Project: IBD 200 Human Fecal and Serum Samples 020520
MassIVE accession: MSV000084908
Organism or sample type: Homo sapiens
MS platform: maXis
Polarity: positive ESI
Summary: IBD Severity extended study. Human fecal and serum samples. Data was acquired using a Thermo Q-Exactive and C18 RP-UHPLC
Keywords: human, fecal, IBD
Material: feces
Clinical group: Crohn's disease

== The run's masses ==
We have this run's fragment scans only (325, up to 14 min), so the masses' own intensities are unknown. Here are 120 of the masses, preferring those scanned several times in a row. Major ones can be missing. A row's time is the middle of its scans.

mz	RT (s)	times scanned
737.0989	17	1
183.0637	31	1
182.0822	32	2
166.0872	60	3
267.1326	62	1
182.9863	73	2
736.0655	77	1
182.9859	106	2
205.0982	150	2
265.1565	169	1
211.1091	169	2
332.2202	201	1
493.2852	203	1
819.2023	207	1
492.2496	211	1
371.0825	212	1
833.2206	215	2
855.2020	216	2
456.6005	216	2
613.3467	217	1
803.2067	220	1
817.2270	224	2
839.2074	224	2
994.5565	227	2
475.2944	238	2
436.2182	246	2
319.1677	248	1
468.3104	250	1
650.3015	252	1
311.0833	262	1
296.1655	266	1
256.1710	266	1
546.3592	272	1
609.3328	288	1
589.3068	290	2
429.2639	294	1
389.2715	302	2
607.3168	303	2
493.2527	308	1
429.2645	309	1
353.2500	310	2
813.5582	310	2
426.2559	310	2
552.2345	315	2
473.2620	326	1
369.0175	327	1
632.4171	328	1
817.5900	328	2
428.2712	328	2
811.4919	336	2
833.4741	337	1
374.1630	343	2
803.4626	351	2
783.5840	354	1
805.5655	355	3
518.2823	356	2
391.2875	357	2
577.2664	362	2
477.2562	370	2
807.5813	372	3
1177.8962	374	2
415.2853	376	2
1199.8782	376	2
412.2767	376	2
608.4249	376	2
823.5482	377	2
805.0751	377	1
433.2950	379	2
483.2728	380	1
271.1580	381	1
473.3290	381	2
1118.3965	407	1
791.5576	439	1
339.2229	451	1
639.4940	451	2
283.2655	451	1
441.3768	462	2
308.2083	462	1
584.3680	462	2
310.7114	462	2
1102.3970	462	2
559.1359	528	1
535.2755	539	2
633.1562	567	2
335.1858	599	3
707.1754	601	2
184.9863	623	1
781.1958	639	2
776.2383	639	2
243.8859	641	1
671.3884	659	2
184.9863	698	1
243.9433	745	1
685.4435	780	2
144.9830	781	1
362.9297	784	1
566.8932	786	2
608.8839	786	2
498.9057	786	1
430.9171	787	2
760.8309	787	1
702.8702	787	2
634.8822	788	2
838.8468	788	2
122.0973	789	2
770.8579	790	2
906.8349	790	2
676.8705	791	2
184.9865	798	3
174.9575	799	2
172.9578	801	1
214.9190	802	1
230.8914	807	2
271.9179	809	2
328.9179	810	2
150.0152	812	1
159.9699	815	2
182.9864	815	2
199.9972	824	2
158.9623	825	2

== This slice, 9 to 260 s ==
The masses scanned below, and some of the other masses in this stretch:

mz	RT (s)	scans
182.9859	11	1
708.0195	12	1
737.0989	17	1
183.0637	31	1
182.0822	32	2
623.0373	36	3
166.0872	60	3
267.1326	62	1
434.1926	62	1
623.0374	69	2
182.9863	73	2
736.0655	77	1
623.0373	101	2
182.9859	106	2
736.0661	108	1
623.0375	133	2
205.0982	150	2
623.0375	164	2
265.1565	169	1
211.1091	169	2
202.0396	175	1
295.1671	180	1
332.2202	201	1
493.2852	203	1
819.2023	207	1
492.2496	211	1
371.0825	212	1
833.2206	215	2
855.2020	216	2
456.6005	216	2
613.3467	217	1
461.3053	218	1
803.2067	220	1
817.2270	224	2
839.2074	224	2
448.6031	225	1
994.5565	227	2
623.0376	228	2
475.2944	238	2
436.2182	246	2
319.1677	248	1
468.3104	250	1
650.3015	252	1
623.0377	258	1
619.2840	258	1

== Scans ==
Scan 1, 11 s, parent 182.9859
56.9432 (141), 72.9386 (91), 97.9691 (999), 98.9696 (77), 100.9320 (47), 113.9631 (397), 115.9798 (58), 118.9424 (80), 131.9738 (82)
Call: Likely inorganic or metal-containing ion. Confidence 0.80.

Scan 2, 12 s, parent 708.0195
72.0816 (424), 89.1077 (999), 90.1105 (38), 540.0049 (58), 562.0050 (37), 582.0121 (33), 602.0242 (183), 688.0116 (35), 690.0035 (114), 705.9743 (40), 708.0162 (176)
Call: Mass differences fit H2O to 690.0035. Small ions: 89.1077 C4H13N2+, 72.0816 C4H10N+.

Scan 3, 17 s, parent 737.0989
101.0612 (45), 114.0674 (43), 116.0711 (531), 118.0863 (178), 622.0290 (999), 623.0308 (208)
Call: Small ions: 118.0863 C5H12NO2+, 116.0711 C5H10NO2+.

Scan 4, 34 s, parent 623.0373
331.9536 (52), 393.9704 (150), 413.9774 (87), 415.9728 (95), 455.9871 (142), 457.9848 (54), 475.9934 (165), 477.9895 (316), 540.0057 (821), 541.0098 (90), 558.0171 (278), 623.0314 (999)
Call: Likely inorganic or metal-containing ion. A better scan would help confirm this. Confidence 0.78.

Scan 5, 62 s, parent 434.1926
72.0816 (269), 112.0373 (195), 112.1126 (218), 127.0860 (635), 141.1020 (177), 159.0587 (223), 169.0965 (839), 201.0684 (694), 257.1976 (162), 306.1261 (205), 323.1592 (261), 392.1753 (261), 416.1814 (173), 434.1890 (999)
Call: Ion C17H32N5O4S2+, likely [M+H]+ of C17H31N5O4S2; structure open. Confidence 0.84. Likely class: Carboxylic acids and derivatives.
Fragment ions: m/z 72.0816 C4H10N+; m/z 112.1126 C7H14N+; m/z 127.0860 C6H11N2O+; m/z 141.1020 C7H13N2O+; m/z 159.0587 C6H11N2OS+; m/z 169.0965 C8H13N2O2+; m/z 257.1976 C12H25N4O2+; m/z 306.1261 C15H20N3O2S+; m/z 323.1592 C12H27N4O2S2+; m/z 392.1753 C15H30N5O3S2+; m/z 416.1814 C17H30N5O3S2+; m/z 434.1890 C17H32N5O4S2+ precursor

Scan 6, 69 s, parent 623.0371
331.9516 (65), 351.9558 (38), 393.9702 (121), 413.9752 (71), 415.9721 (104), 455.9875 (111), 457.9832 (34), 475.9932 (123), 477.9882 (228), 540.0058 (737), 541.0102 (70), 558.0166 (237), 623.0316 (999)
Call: Likely inorganic or metal-containing ion. A better scan would help confirm this. Confidence 0.78.

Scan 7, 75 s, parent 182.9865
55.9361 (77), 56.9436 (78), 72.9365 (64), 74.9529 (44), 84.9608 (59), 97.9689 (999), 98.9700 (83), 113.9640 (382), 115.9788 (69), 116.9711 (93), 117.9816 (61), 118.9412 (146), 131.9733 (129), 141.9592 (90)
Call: Likely inorganic or metal-containing ion. Confidence 0.80.

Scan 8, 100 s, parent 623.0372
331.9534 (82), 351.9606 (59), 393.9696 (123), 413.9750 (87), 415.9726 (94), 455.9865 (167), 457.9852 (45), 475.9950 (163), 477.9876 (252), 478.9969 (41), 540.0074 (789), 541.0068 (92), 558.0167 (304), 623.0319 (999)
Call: Likely inorganic or metal-containing ion. A better scan would help confirm this. Confidence 0.78.

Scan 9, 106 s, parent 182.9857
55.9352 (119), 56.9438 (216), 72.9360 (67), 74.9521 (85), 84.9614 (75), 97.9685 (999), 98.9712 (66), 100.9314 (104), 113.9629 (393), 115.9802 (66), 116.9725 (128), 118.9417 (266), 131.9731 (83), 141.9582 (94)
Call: Likely inorganic or metal-containing ion. Confidence 0.80.

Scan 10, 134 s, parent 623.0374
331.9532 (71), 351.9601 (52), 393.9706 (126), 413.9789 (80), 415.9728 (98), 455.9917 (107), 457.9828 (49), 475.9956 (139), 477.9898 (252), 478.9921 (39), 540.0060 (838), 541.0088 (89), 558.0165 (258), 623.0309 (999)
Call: Likely inorganic or metal-containing ion. A better scan would help confirm this. Confidence 0.78.

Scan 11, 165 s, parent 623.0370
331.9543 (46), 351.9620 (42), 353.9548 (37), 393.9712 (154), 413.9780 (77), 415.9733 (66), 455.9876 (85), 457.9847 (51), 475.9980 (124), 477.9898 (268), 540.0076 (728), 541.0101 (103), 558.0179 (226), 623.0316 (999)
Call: Unknown.

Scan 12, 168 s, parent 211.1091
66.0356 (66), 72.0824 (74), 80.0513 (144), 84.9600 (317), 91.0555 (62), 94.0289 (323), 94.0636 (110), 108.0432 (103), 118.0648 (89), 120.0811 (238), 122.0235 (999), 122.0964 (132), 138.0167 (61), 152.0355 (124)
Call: Ion C10H15N2O3+, likely [M+H]+ of C10H14N2O3; structure open. Confidence 0.75.
Fragment ions: m/z 91.0555 C7H7+; m/z 94.0289 C5H4NO+; m/z 94.0636 C6H8N+; m/z 108.0432 C6H6NO+; m/z 118.0648 C8H8N+; m/z 120.0811 C8H10N+; m/z 122.0235 C6H4NO2+; m/z 122.0964 C8H12N+; m/z 138.0167 C6H4NO3+; m/z 152.0355 C7H6NO3+

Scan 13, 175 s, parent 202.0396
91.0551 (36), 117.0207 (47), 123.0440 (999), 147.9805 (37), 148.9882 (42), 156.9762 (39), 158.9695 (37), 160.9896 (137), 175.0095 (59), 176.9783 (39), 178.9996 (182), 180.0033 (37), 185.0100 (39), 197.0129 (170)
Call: Candidate ion formulas, none certain: C7H9ClN3O2+, score 0.23.

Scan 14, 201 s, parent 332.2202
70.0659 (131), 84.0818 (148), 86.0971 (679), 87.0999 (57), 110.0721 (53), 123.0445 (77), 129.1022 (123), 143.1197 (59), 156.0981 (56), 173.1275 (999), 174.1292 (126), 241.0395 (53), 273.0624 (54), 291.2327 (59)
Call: Ion C15H30N3O5+, likely [M+H]+ of C15H29N3O5; structure open. Confidence 0.89.
Structure candidates for C15H29N3O5 [M+H]+, most likely first: Ser-Leu-Leu, CC(C)CC(NC(=O)C(CC(C)C)NC(=O)C(N)CO)C(=O)O 8%; Ser-Leu-Ile, CCC(C)C(NC(=O)C(CC(C)C)NC(=O)C(N)CO)C(=O)O 5%; Ser-Ile-Ile, CCC(C)C(NC(=O)C(NC(=O)C(N)CO)C(C)CC)C(=O)O 5%; Ser-Ile-Leu, CCC(C)C(NC(=O)C(N)CO)C(=O)NC(CC(C)C)C(=O)O 4%; not listed 78%
Fragment ions: m/z 70.0659 C4H8N+; m/z 84.0818 C5H10N+; m/z 86.0971 C5H12N+; m/z 123.0445 C7H7O2+; m/z 129.1022 C6H13N2O+; m/z 173.1275 C8H17N2O2+

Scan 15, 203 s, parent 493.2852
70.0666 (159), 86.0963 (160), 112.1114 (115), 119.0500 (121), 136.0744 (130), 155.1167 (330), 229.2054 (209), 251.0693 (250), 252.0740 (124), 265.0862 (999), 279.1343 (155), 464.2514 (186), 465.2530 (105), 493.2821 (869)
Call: Ion C28H37N4O4+, likely [M+H]+ of C28H36N4O4; structure open. Confidence 0.87.
Structure candidates for C28H36N4O4 [M+H]+, most likely first: O=C1C2c3cc(ccc3OC2c2ccc(O)cc2)C2CC(O)=NCCCN1CCCCNCCCN2 27%; O=C1CC2NCCCNCCCCN(CCCN1)C(=O)C=Cc1ccc(O)c(c1)Oc1ccc2cc1 15%; O=C1CC2NCCCNCCCCN(CCCN1)C(=O)C1c3c(cccc32)OC1c1ccc(O)cc1 14%; not listed 44%
Fragment ions: m/z 70.0666 C4H8N+; m/z 86.0963 C5H12N+; m/z 112.1114 C7H14N+; m/z 119.0500 C8H7O+; m/z 136.0744 C8H10NO+; m/z 155.1167 C8H15N2O+; m/z 251.0693 C16H11O3+; m/z 265.0862 C17H13O3+; m/z 464.2514 C27H34N3O4+; m/z 465.2530 C26H33N4O4+; m/z 493.2821 C28H37N4O4+ precursor

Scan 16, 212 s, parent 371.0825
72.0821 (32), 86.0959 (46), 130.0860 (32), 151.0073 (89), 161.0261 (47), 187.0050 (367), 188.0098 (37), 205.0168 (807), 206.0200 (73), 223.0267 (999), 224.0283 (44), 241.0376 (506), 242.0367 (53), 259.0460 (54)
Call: Candidate ion formulas, none certain: C17H15N4O4S+, score 0.15.

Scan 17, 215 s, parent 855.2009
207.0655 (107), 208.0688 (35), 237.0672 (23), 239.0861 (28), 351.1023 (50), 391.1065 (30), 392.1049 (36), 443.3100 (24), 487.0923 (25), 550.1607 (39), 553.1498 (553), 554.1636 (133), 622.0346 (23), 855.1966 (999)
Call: Tentatively Quercetin 3-(6'''-sinapylglucosyl)(1->2)-galactoside, COc1cc(C=CC(=O)OCC2OC(OC3C(Oc4c(-c5ccc(O)c(O)c5)oc5cc(O)cc(O)c5c4=O)OC(CO)C(O)C3O)C(O)C(O)C2O)cc(OC)c1O or a related isomer (C38H40O21, [M+Na]+). Confidence 0.52. Likely class: Flavonoids.
Structure candidates for C38H40O21 [M+Na]+, most likely first: Quercetin 3-(6'''-sinapylglucosyl)(1->2)-galactoside, COc1cc(C=CC(=O)OCC2OC(OC3C(Oc4c(-c5ccc(O)c(O)c5)oc5cc(O)cc(O)c5c4=O)OC(CO)C(O)C3O)C(O)C(O)C2O)cc(OC)c1O 28%; COc1cc(C=CC(=O)OCC2OC(Oc3c(-c4ccc(O)c(O)c4)oc4cc(O)cc(O)c4c3=O)C(OC3OC(CO)C(O)C(O)C3O)C(O)C2O)cc(OC)c1O (in silico) 3%; not listed 69%
Fragment ions: m/z 207.0655 C11H11O4+; m/z 855.1966 C38H40NaO21+ precursor

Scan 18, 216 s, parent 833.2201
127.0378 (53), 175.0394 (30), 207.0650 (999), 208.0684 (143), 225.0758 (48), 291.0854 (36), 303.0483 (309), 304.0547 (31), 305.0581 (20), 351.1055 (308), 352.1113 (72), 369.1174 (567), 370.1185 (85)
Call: Appears at about the same time as scan 17, and the two masses fit one molecule, C38H40O21, as [M+Na]+ there and [M+H]+ here. Tentatively Quercetin 3-(6'''-sinapylglucosyl)(1->2)-galactoside, COc1cc(C=CC(=O)OCC2OC(OC3C(Oc4c(-c5ccc(O)c(O)c5)oc5cc(O)cc(O)c5c4=O)OC(CO)C(O)C3O)C(O)C(O)C2O)cc(OC)c1O or a related isomer (C38H40O21, [M+H]+). Confidence 0.53. Likely class: Flavonoids.
Structure candidates for C38H40O21 [M+H]+, most likely first: Quercetin 3-(6'''-sinapylglucosyl)(1->2)-galactoside, COc1cc(C=CC(=O)OCC2OC(OC3C(Oc4c(-c5ccc(O)c(O)c5)oc5cc(O)cc(O)c5c4=O)OC(CO)C(O)C3O)C(O)C(O)C2O)cc(OC)c1O 22%; COc1cc(C=CC(=O)OC2C(OC3C(Oc4c(-c5ccc(O)c(O)c5)oc5cc(O)cc(O)c5c4=O)OC(CO)C(O)C3O)OC(CO)C(O)C2O)cc(OC)c1O (in silico) 4%; COc1cc(C=CC(=O)OCC2OC(Oc3c(-c4ccc(O)c(O)c4)oc4cc(O)cc(O)c4c3=O)C(OC3OC(CO)C(O)C(O)C3O)C(O)C2O)cc(OC)c1O (in silico) 4%; not listed 70%
Fragment ions: m/z 127.0378 C6H7O3+; m/z 207.0650 C11H11O4+; m/z 225.0758 C11H13O5+; m/z 303.0483 C15H11O7+; m/z 351.1055 C17H19O8+; m/z 369.1174 C17H21O9+

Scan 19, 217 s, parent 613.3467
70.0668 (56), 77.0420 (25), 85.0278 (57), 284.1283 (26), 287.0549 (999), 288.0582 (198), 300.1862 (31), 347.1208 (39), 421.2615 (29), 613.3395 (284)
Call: Best ion formula, uncertain: C26H54NaO14+. Another ion of the same compound would help confirm this.

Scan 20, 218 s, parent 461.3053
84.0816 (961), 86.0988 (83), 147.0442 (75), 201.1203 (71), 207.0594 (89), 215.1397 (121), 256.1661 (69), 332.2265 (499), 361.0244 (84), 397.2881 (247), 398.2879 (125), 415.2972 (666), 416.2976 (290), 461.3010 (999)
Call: Mass differences fit CH2O2 to 415.2972, CH2O2 + H2O to 397.2881. Small ions: 84.0816 C5H10N+. Commonly read as 84.0816 (lysine or pipecolate immonium), though other structures fit.

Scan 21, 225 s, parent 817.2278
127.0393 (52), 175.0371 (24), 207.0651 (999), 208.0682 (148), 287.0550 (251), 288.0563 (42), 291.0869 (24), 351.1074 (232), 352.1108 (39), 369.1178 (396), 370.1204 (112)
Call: Ion C38H41O20+, likely [M+H]+ of C38H40O20; structure open. Confidence 0.99. Likely class: Flavonoids.
Structure candidates for C38H40O20 [M+H]+, most likely first: COc1cc(C=CC(=O)OC2C(OC3C(Oc4c(-c5ccc(O)cc5)oc5cc(O)cc(O)c5c4=O)OC(CO)C(O)C3O)OC(CO)C(O)C2O)cc(OC)c1O 24%; COc1cc(C=CC(=O)OCC2OC(Oc3c(-c4ccc(O)cc4)oc4cc(OC5OC(CO)C(O)C(O)C5O)cc(O)c4c3=O)C(O)C(O)C2O)cc(OC)c1O 11%; COc1cc(C=CC(=O)OC2C(Oc3c(-c4ccc(OC5OC(CO)C(O)C(O)C5O)cc4)oc4cc(O)cc(O)c4c3=O)OC(CO)C(O)C2O)cc(OC)c1O 6%; COc1cc(C=CC(=O)OC2C(OC3C(CO)OC(Oc4c(-c5ccc(O)cc5)oc5cc(O)cc(O)c5c4=O)C(O)C3O)OC(CO)C(O)C2O)cc(OC)c1O 5%; not listed 54%
Fragment ions: m/z 127.0393 C6H7O3+; m/z 207.0651 C11H11O4+; m/z 287.0550 C15H11O6+; m/z 351.1074 C17H19O8+; m/z 369.1178 C17H21O9+

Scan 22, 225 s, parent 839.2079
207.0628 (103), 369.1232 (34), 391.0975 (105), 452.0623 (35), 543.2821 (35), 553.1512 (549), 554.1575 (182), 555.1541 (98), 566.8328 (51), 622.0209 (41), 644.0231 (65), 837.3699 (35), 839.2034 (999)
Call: Appears at about the same time as scan 21, and together they fit one molecule, C38H40O20, as [M+H]+ there and [M+Na]+ here. Tentatively COc1cc(C=CC(=O)OC2C(OC3C(CO)OC(Oc4c(-c5ccc(O)cc5)oc5cc(O)cc(O)c5c4=O)C(O)C3O)OC(CO)C(O)C2O)cc(OC)c1O or a related isomer (C38H40O20, [M+Na]+). Confidence 0.52. Likely class: Flavonoids. Another ion of the same compound would help confirm this.

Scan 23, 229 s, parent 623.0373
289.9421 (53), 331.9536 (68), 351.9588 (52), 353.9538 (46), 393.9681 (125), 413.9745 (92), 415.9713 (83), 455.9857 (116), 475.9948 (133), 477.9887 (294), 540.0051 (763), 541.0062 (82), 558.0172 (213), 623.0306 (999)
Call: Likely inorganic or metal-containing ion. A better scan would help confirm this. Confidence 0.78.

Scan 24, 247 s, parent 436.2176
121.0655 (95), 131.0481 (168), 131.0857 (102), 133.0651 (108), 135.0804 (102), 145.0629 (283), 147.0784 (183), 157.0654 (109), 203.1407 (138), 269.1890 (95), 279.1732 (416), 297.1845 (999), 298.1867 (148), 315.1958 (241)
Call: Best ion formula, uncertain: C23H34NO5S+. Confidence 0.69.
Fragment ions: m/z 121.0655 C8H9O+; m/z 131.0481 C9H7O+; m/z 131.0857 C10H11+; m/z 133.0651 C9H9O+; m/z 135.0804 C9H11O+; m/z 145.0629 C10H9O+; m/z 147.0784 C10H11O+; m/z 157.0654 C11H9O+; m/z 203.1407 C14H19O+; m/z 269.1890 C19H25O+; m/z 279.1732 C20H23O+

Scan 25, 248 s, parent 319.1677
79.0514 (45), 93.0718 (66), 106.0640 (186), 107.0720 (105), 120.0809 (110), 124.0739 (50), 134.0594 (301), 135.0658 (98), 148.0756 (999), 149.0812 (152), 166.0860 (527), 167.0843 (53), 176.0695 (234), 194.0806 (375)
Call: Ion C17H23N2O4+, likely [M+H]+ of C17H22N2O4; structure open. Confidence 0.86.
Fragment ions: m/z 106.0640 C7H8N+; m/z 120.0809 C8H10N+; m/z 124.0739 C7H10NO+; m/z 134.0594 C8H8NO+; m/z 135.0658 C5H11O4+; m/z 148.0756 C9H10NO+; m/z 166.0860 C9H12NO2+; m/z 167.0843 C13H11+; m/z 176.0695 C10H10NO2+; m/z 194.0806 C10H12NO3+

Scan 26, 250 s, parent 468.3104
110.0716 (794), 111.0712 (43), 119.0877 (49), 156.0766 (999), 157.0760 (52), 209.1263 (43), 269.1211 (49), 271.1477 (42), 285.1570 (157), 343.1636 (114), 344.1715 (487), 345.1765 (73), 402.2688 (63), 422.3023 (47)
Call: Best ion formula, uncertain: C24H42N3O6+. Confidence 0.64.
Fragment ions: m/z 110.0716 C5H8N3+; m/z 156.0766 C6H10N3O2+; m/z 157.0760 C10H9N2+; m/z 209.1263 C11H17N2O2+; m/z 422.3023 C23H40N3O4+

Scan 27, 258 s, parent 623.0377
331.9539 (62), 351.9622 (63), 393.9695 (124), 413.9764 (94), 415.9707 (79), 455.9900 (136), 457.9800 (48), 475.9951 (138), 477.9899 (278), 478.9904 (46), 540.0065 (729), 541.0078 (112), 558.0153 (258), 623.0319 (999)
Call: Likely inorganic or metal-containing ion. A better scan would help confirm this. Confidence 0.78.

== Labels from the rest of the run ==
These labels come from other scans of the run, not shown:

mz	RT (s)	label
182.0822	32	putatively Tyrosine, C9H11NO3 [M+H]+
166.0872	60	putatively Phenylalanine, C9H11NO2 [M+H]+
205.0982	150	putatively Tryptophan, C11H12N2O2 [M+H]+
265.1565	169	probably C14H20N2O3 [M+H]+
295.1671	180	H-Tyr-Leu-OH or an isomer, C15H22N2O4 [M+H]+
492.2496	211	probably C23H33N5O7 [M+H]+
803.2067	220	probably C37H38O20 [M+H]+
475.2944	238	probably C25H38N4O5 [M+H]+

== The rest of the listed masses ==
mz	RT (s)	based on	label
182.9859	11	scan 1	probably an inorganic or metal-containing ion
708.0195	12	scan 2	not assigned
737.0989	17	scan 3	not assigned
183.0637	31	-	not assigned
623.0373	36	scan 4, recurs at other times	probably an inorganic or metal-containing ion (perhaps background, or a peak's tail)
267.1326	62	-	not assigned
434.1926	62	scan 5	probably C17H31N5O4S2 [M+H]+
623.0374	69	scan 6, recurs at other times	probably an inorganic or metal-containing ion (perhaps background, or a peak's tail)
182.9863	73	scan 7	probably an inorganic or metal-containing ion
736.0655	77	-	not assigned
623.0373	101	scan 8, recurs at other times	probably an inorganic or metal-containing ion (perhaps background, or a peak's tail)
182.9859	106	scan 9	probably an inorganic or metal-containing ion
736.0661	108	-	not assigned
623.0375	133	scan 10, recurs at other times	probably an inorganic or metal-containing ion (perhaps background, or a peak's tail)
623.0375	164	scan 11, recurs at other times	not assigned (perhaps background, or a peak's tail)
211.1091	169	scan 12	probably C10H14N2O3 [M+H]+
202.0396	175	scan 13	not assigned
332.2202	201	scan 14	probably C15H29N3O5 [M+H]+
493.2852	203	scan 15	probably C28H36N4O4 [M+H]+
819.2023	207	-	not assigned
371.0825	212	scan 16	not assigned
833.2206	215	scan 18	tentatively Quercetin 3-(6'''-sinapylglucosyl)(1->2)-galactoside or an isomer, C38H40O21 [M+H]+
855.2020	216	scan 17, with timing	probably [M+Na]+ of the molecule that gives 833.2206 (C38H40O21)
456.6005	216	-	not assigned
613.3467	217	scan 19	tentatively C26H54NaO14+
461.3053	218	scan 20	not assigned
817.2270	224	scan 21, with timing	probably [M+H]+ of the molecule that gives 839.2074 (C38H40O20)
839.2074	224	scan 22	tentatively COc1cc(C=CC(=O)OC2C(OC3C(CO)OC(Oc4c(-c5ccc(O)cc5)oc5cc(O)cc(O)c5c4=O)C(O)C3O)OC(CO)C(O)C2O)cc(OC)c1O or an isomer, C38H40O20 [M+Na]+
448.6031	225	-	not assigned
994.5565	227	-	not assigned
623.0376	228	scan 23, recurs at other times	probably an inorganic or metal-containing ion (perhaps background, or a peak's tail)
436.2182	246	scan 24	tentatively C23H34NO5S+
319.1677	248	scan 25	probably C17H22N2O4 [M+H]+
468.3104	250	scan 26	tentatively C24H42N3O6+
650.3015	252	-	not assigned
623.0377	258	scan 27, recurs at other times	probably an inorganic or metal-containing ion (perhaps background, or a peak's tail)
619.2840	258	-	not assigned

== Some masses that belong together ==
- At 215 s, 2 masses probably come from one molecule, tentatively Quercetin 3-(6'''-sinapylglucosyl)(1->2)-galactoside or an isomer (C38H40O21): 833.2206 [M+H]+ and 855.2020 [M+Na]+.
- At 224 s, 2 masses probably come from one molecule, tentatively COc1cc(C=CC(=O)OC2C(OC3C(CO)OC(Oc4c(-c5ccc(O)cc5)oc5cc(O)cc(O)c5c4=O)C(O)C3O)OC(CO)C(O)C2O)cc(OC)c1O or an isomer (C38H40O20): 839.2074 [M+Na]+ and 817.2270 [M+H]+.